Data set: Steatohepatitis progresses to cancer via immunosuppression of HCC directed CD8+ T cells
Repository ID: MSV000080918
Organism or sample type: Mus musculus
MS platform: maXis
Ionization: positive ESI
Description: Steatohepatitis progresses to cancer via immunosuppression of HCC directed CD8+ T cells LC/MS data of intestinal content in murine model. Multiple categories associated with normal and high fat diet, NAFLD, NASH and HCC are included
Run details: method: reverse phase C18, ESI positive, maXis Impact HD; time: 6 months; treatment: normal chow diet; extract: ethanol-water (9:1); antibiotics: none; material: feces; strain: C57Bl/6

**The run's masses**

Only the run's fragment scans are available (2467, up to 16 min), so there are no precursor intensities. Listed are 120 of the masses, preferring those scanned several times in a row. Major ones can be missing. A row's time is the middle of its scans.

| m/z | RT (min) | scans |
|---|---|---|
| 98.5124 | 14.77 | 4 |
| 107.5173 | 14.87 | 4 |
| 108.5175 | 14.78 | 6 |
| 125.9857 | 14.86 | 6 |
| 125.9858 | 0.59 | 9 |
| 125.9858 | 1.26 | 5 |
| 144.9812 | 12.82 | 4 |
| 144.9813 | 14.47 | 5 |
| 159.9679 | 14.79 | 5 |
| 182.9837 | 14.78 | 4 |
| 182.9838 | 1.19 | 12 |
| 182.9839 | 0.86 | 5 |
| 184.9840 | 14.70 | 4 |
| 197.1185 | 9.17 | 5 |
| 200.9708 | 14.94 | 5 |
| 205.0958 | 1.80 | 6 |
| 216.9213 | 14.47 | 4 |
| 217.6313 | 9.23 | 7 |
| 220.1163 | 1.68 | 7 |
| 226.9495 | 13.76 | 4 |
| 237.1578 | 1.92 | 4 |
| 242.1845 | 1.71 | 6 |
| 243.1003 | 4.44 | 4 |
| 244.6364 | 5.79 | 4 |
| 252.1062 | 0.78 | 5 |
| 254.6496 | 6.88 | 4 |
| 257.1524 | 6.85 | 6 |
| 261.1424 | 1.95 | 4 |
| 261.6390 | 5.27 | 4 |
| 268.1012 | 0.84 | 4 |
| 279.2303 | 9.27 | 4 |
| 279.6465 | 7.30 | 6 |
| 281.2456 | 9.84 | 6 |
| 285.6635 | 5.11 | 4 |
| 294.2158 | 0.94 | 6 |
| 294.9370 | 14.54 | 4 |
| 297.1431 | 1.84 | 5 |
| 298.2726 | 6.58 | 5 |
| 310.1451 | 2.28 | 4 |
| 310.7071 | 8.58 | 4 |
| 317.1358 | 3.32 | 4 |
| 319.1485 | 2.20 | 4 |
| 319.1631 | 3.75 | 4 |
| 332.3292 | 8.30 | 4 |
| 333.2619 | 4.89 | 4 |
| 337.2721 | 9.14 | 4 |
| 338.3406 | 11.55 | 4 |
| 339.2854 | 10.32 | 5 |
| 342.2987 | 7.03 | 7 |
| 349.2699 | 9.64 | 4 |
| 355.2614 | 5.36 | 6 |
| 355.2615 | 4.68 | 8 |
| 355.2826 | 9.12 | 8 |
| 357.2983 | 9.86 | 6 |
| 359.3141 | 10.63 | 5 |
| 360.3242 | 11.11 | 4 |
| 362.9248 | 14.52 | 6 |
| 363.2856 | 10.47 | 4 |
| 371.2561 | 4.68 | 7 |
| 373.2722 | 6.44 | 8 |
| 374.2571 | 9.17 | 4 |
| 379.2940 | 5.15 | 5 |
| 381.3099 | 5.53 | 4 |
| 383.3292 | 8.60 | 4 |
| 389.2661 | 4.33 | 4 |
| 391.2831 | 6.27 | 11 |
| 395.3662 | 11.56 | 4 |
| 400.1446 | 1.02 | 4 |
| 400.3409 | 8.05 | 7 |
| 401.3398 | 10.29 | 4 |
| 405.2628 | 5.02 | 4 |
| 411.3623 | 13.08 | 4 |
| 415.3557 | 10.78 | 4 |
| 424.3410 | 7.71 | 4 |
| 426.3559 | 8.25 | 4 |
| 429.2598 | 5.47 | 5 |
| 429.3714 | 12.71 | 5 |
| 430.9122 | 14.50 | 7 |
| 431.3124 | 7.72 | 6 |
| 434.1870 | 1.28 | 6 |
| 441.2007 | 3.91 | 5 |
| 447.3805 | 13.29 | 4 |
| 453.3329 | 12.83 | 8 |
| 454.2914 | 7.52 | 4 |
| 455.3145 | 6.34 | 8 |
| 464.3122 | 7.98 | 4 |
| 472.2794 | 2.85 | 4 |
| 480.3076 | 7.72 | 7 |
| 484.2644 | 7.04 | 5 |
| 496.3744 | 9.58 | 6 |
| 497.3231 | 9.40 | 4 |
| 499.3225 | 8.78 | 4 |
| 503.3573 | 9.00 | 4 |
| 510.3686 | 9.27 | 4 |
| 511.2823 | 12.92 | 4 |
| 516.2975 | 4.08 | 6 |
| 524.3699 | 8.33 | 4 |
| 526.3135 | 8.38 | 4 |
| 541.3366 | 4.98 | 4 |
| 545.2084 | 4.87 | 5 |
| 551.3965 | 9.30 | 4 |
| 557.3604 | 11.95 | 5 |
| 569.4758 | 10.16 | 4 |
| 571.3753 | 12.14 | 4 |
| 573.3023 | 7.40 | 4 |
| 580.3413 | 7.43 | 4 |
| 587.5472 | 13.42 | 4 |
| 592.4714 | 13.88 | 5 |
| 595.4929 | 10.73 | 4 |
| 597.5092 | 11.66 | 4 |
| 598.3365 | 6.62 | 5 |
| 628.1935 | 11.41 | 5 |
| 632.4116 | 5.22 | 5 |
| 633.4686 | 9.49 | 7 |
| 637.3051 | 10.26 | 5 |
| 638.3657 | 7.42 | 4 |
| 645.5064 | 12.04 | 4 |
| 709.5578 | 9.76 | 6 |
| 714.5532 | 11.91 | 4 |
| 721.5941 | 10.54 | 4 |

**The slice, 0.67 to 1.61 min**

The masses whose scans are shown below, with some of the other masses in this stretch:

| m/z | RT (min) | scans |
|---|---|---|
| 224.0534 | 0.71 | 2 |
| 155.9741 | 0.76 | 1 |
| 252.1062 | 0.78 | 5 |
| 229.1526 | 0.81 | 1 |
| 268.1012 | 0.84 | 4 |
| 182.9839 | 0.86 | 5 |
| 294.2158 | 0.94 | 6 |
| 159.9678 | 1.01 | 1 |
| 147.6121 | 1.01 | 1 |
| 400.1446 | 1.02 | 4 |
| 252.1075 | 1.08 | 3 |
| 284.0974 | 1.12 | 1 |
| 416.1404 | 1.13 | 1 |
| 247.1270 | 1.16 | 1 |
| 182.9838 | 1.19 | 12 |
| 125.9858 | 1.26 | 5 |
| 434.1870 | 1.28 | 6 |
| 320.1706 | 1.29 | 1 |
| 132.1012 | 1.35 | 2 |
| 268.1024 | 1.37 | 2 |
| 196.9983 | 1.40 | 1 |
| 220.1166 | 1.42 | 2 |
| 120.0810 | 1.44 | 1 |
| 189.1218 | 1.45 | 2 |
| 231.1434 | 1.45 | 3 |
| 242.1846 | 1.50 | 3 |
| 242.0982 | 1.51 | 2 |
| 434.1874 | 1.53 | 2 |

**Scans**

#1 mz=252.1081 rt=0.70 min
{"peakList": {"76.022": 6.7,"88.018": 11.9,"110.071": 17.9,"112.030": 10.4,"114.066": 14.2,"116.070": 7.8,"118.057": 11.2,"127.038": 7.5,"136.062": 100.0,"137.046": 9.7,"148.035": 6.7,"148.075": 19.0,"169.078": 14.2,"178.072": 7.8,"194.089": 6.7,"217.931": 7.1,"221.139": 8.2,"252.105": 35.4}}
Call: Tentative composition C10H14N5O3+. Confidence 0.68.
Assigned peaks: 110.071 C5H8N3+; 114.066 C4H8N3O+; 116.070 C5H10NO2+; 127.038 C6H7O3+; 136.062 C5H6N5+; 137.046 C5H5N4O+; 178.072 C7H8N5O+; 194.089 C9H12N3O2+; 252.105 precursor
Chance of each structure for C10H13N5O3 [M+H]+: cordycepin, Nc1ncnc2c1ncn2C1OC(CO)CC1O: 0.26; none of these: 0.74

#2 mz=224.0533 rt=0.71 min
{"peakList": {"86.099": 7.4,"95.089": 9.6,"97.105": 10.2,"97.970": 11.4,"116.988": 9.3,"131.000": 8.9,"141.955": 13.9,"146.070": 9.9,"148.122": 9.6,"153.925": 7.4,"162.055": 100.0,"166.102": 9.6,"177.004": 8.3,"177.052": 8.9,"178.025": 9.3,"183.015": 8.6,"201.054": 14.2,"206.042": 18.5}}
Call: Tentative composition C10H10NO5+. This scan alone may not settle the call. Confidence 0.80.
Assigned peaks: 162.055 C9H8NO2+; 206.042 C10H8NO4+
Chance of each structure for C10H9NO5 [M+H]+: 2,3-dihydro-3,5-dihydroxy-2-oxo-3-indoleacetic acid, O=C(O)CC1(O)C(=O)Nc2ccc(O)cc21: 0.07; 3,6,7-trihydroxy-4H-isoquinoline-3-carboxylic acid, O=C(O)C1(O)Cc2cc(O)c(O)cc2C=N1: 0.05; none of these: 0.88

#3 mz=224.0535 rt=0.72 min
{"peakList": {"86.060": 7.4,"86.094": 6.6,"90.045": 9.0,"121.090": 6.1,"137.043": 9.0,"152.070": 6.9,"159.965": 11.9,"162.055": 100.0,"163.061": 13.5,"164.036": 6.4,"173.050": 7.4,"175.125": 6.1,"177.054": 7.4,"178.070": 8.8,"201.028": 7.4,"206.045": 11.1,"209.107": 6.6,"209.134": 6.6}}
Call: Tentative composition C10H10NO5+. This scan alone may not settle the call. Confidence 0.84.
Assigned peaks: 152.070 C8H10NO2+; 162.055 C9H8NO2+; 206.045 C10H8NO4+

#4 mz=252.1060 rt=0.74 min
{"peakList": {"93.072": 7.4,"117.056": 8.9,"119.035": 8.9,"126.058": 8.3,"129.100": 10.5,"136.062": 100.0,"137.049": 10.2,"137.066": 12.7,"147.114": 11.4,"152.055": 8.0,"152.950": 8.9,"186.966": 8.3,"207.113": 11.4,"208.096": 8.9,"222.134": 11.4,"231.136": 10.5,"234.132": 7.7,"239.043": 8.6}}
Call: C10H14N5O3+; most likely C10H13N5O3 as [M+H]+. No structure assigned. Confidence 0.86.
Assigned peaks: 119.035 C5H3N4+; 152.055 C5H6N5O+
Chance of each structure for C10H13N5O3 [M+H]+: cordycepin, Nc1ncnc2c1ncn2C1OC(CO)CC1O: 0.10; 5'-deoxyadenosine, CC1OC(n2cnc3c(N)ncnc32)C(O)C1O: 0.03; none of these: 0.87

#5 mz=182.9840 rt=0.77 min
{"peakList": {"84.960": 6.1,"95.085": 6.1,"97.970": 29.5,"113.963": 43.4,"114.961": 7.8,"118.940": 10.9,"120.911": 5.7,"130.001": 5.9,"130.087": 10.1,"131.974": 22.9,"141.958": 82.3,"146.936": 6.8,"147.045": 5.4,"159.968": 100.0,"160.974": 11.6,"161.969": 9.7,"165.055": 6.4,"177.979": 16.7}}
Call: Reads as inorganic or metal-containing ion. Confidence 0.80.

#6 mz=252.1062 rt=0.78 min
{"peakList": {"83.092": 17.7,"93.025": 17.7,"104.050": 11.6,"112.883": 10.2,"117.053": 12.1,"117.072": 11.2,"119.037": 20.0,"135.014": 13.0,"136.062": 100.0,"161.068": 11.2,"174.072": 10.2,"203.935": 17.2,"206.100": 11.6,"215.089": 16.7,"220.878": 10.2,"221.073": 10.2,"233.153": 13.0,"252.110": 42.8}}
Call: C10H14N5O3+; most likely C10H13N5O3 as [M+H]+. No structure assigned. This scan alone may not settle the call. Confidence 0.80.
Assigned peaks: 104.050 C7H6N+; 117.053 C5H9O3+; 252.110 precursor
Chance of each structure for C10H13N5O3 [M+H]+: cordycepin, Nc1ncnc2c1ncn2C1OC(CO)CC1O: 0.06; Oxetanocin A, Nc1ncnc2c1ncn2C1OC(CO)C1CO: 0.04; none of these: 0.90

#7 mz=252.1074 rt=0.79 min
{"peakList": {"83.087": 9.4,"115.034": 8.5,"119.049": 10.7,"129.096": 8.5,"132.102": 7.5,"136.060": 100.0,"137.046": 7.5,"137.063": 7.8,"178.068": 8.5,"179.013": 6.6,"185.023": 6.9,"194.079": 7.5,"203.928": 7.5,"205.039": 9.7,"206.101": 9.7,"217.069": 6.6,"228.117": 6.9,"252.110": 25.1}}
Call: C10H14N5O3+; most likely C10H13N5O3 as [M+H]+. No structure assigned. Confidence 0.90.
Assigned peaks: 136.060 C5H6N5+; 137.046 C5H5N4O+; 206.101 C9H12N5O+; 217.069 C10H9N4O2+; 252.110 precursor
Chance of each structure for C10H13N5O3 [M+H]+: cordycepin, Nc1ncnc2c1ncn2C1OC(CO)CC1O: 0.26; Oxetanocin A, Nc1ncnc2c1ncn2C1OC(CO)C1CO: 0.03; none of these: 0.71

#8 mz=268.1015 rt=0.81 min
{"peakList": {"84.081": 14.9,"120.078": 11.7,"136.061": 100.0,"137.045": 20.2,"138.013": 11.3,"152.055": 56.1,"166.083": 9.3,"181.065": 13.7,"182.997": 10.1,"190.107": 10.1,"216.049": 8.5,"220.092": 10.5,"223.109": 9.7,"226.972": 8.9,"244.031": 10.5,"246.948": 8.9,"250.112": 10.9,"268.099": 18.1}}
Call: Ion formula C10H14N5O4+; adduct and structure open. This scan alone may not settle the call. Confidence 0.94.
Assigned peaks: 84.081 C5H10N+; 136.061 C5H6N5+; 137.045 C5H5N4O+; 152.055 C5H6N5O+; 190.107 C9H12N5+; 216.049 C9H6N5O2+
Chance of each structure for C10H13N5O4 [M+H]+: 2'-Deoxyguanosine, N=c1nc(O)c2ncn(C3CC(O)C(CO)O3)c2[nH]1: 0.21; Nc1nc(=O)c2ncn(C3OC(CO)CC3O)c2[nH]1: 0.11; Oxetanocin G, N=c1nc(O)c2ncn(C3OC(CO)C3CO)c2[nH]1: 0.08; Nc1nc(=O)[nH]c2c1ncn2C1CC(O)C(CO)O1: 0.05; Nc1n[nH]c(=O)c2c1ncn2C1CC(O)C(CO)O1: 0.03; none of these: 0.52

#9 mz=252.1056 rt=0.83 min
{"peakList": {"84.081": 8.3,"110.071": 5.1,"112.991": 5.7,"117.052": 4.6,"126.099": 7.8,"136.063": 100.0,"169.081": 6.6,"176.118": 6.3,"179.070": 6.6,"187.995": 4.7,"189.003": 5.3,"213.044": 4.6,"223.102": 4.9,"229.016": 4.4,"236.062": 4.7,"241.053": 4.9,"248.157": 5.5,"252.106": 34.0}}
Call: Ion formula C10H14N5O3+; adduct and structure open. This scan alone may not settle the call. Confidence 0.95.
Assigned peaks: 84.081 C5H10N+; 110.071 C5H8N3+; 252.106 precursor
Chance of each structure for C10H13N5O3 [M+H]+: cordycepin, Nc1ncnc2c1ncn2C1OC(CO)CC1O: 0.24; 5'-deoxyadenosine, CC1OC(n2cnc3c(N)ncnc32)C(O)C1O: 0.05; Oxetanocin A, Nc1ncnc2c1ncn2C1OC(CO)C1CO: 0.03; none of these: 0.68

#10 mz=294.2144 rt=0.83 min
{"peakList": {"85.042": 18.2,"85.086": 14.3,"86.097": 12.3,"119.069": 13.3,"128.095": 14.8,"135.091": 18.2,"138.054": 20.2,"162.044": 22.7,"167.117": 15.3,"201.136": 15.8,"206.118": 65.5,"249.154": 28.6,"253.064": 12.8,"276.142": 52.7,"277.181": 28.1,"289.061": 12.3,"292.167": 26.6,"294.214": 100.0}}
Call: Tentative composition C16H28N3O2+. This scan alone may not settle the call.

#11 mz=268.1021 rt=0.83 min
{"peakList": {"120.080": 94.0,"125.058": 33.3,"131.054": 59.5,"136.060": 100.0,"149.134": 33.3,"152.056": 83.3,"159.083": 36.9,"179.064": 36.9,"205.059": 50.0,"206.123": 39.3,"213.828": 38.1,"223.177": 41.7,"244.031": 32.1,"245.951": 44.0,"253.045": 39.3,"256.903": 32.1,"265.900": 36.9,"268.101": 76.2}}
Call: Tentative composition C10H14N5O4+. This scan alone may not settle the call.

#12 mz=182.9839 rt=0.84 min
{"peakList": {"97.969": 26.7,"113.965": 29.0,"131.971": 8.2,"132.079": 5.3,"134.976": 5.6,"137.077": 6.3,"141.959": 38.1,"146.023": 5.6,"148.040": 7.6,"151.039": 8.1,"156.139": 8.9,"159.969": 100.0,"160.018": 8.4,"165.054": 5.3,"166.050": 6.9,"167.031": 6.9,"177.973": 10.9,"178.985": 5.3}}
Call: Reads as inorganic or metal-containing ion. Confidence 0.80.

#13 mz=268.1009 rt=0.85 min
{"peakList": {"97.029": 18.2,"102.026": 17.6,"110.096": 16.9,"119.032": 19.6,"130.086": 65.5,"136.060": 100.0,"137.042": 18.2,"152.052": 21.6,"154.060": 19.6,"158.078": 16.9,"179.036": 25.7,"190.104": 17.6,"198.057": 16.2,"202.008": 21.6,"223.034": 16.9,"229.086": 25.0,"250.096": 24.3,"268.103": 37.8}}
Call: C10H14N5O4+; most likely C10H13N5O4 as [M+H]+. No structure assigned. This scan alone may not settle the call. Confidence 0.80.
Assigned peaks: 97.029 C5H5O2+; 110.096 C7H12N+; 119.032 C4H7O4+; 130.086 C6H12NO2+; 154.060 C6H8N3O2+; 268.103 precursor
Chance of each structure for C10H13N5O4 [M+H]+: Adenosine, Nc1ncnc2c1ncn2C1OC(CO)C(O)C1O: 0.08; 2-(hydroxymethyl)-5-(2-imino-1H-purin-9-yl)oxolane-3,4-diol, N=c1nc2c(c[nH]1)ncn2C1OC(CO)C(O)C1O: 0.03; 2-(6-aminopurin-9-yl)oxane-3,4,5-triol, Nc1ncnc2c1ncn2C1OCC(O)C(O)C1O: 0.03; none of these: 0.86

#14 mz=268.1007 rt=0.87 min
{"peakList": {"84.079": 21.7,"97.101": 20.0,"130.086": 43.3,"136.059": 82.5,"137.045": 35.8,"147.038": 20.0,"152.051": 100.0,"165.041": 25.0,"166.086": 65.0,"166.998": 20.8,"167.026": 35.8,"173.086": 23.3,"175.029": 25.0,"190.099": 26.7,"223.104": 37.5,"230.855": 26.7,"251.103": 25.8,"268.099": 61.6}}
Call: Ion formula C10H14N5O4+; adduct and structure open. This scan alone may not settle the call.

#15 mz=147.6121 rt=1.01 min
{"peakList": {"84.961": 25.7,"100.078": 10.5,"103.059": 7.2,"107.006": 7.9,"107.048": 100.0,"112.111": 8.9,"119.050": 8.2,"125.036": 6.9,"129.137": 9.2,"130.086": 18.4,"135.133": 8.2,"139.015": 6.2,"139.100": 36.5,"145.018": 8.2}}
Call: No confident match or formula.

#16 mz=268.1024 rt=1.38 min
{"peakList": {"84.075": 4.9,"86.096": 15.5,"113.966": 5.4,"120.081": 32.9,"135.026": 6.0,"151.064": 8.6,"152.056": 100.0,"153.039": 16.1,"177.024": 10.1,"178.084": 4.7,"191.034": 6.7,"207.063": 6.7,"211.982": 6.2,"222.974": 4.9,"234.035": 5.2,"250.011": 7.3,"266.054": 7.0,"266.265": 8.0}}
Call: Ion formula C10H14N5O4+; adduct and structure open. Confidence 0.96.
Assigned peaks: 120.081 C8H10N+; 152.056 C5H6N5O+; 153.039 C5H5N4O2+
Chance of each structure for C10H13N5O4 [M+H]+: Nc1nc(=O)c2ncn(C3OC(CO)CC3O)c2[nH]1: 0.16; Oxetanocin G, N=c1nc(O)c2ncn(C3OC(CO)C3CO)c2[nH]1: 0.14; 8-Oxo-2-deoxyadenosine, Nc1ncnc2c1[nH]c(=O)n2C1CC(O)C(CO)O1: 0.03; none of these: 0.67

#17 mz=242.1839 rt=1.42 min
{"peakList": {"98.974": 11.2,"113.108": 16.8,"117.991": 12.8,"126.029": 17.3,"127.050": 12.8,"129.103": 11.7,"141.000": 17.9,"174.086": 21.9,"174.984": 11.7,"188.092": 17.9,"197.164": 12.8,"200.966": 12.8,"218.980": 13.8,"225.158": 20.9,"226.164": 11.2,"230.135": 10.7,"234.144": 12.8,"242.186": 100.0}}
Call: Tentative composition C12H24N3O2+. This scan alone may not settle the call.

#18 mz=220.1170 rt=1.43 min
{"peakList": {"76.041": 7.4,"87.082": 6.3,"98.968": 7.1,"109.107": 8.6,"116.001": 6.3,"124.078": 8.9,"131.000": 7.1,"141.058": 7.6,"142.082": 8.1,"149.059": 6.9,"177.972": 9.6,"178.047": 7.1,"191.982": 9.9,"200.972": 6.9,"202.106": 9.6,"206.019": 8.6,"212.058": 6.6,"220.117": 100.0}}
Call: Tentative composition C9H18NO5+.

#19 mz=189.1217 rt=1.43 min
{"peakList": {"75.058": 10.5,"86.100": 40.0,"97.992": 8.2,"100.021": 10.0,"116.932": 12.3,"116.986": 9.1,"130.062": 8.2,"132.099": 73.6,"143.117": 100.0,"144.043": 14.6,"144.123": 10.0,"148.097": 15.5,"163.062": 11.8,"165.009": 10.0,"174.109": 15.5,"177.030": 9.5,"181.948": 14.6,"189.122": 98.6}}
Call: Ion formula C8H17N2O3+; adduct and structure open. This scan alone may not settle the call.

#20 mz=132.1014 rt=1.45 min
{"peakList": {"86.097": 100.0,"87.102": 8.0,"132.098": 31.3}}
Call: C6H14NO2+; most likely C6H13NO2 as [M+H]+. No structure assigned. Confidence 0.99. Likely class: Carboxylic acids and derivatives.
Assigned peaks: 86.097 C5H12N+
Chance of each structure for C6H13NO2 [M+H]+: Leucine, CC(C)CC(N)C(=O)O: 0.14; Isoleucine, CCC(C)C(N)C(=O)O: 0.08; none of these: 0.78

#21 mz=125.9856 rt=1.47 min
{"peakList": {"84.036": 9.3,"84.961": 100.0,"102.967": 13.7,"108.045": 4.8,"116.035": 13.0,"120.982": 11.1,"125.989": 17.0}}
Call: Reads as calcium adduct ion (CaC3H4NO2+). Confidence 0.65.

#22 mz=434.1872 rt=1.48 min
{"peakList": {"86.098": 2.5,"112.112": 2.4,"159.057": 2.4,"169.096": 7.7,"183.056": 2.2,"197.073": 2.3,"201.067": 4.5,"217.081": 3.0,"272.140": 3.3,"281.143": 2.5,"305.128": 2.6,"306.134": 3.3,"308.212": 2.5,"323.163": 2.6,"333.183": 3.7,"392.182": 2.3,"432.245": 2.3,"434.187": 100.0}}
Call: Fragments with one fitting formula: 112.112 C7H14N+. Formula candidates: C25H28N3O2S+ 0.08.

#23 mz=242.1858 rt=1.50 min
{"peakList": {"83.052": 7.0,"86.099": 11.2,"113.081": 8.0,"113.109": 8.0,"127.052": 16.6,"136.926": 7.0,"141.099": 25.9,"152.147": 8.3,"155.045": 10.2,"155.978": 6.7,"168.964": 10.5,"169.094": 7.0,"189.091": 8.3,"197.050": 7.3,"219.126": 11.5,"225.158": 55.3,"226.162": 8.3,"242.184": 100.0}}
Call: Tentative composition C12H24N3O2+. This scan alone may not settle the call.

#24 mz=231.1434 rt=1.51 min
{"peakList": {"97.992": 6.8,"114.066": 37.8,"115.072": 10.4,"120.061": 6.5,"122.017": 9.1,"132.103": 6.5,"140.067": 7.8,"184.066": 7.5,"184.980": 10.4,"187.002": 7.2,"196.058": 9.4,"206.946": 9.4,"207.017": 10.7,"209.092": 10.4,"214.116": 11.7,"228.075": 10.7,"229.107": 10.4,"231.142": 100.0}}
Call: Losses from the precursor: NH3 to 214.116. Formula candidates: C9H19N4O3+ 0.11.

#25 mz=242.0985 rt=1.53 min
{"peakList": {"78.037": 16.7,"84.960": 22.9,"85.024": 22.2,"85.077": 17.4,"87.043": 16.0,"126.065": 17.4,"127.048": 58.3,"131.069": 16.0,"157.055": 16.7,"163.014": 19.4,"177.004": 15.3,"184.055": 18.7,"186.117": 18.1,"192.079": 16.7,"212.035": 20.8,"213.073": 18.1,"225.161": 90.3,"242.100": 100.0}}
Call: Tentative composition C11H16NO5+. This scan alone may not settle the call.

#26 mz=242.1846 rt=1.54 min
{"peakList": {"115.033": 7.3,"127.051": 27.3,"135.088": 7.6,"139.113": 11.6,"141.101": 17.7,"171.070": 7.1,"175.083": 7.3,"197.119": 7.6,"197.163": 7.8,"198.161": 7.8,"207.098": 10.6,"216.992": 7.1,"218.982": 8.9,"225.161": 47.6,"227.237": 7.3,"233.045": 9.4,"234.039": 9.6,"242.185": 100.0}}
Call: Tentative composition C12H24N3O2+. This scan alone may not settle the call.

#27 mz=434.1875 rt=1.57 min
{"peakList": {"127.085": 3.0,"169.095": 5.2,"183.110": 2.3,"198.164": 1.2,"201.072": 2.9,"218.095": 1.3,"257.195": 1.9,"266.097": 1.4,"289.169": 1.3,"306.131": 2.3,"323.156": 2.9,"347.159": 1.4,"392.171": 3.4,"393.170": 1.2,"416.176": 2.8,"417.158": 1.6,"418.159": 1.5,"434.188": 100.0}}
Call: Losses from the precursor: NH3 to 417.158, H2O to 416.176. Formula candidates: C25H25FN3O3+ 0.27; C22H26F2N3O4+ 0.20.

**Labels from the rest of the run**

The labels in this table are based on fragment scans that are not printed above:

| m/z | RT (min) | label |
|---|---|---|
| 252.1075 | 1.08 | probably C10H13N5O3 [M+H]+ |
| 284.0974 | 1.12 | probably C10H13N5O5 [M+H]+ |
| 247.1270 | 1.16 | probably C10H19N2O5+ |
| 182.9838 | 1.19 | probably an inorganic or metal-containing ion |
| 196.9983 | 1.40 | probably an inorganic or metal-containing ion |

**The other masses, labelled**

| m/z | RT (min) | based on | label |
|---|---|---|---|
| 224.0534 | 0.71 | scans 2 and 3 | tentatively C10H10NO5+ |
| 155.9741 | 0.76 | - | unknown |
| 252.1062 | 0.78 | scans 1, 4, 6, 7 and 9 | probably C10H13N5O3 [M+H]+ |
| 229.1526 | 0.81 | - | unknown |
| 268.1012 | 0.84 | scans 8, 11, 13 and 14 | probably C10H13N5O4 [M+H]+ |
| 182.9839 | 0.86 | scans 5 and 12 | probably an inorganic or metal-containing ion |
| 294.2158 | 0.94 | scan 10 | tentatively C16H28N3O2+ |
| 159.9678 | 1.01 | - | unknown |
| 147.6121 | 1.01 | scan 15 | unknown |
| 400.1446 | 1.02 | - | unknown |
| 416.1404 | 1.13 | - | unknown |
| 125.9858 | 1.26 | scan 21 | probably a calcium adduct ion |
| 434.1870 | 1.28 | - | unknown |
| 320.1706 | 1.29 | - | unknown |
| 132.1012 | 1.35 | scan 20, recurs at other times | probably C6H13NO2 [M+H]+ (perhaps background, or a peak's tail) |
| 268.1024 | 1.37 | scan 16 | C10H14N5O4+ |
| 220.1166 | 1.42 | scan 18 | tentatively C9H18NO5+ |
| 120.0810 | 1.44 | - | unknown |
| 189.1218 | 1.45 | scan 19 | probably C8H17N2O3+ |
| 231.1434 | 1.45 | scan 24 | unknown |
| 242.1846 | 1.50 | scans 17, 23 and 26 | tentatively C12H24N3O2+ |
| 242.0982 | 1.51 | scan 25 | tentatively C11H16NO5+ |
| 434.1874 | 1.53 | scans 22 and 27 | unknown |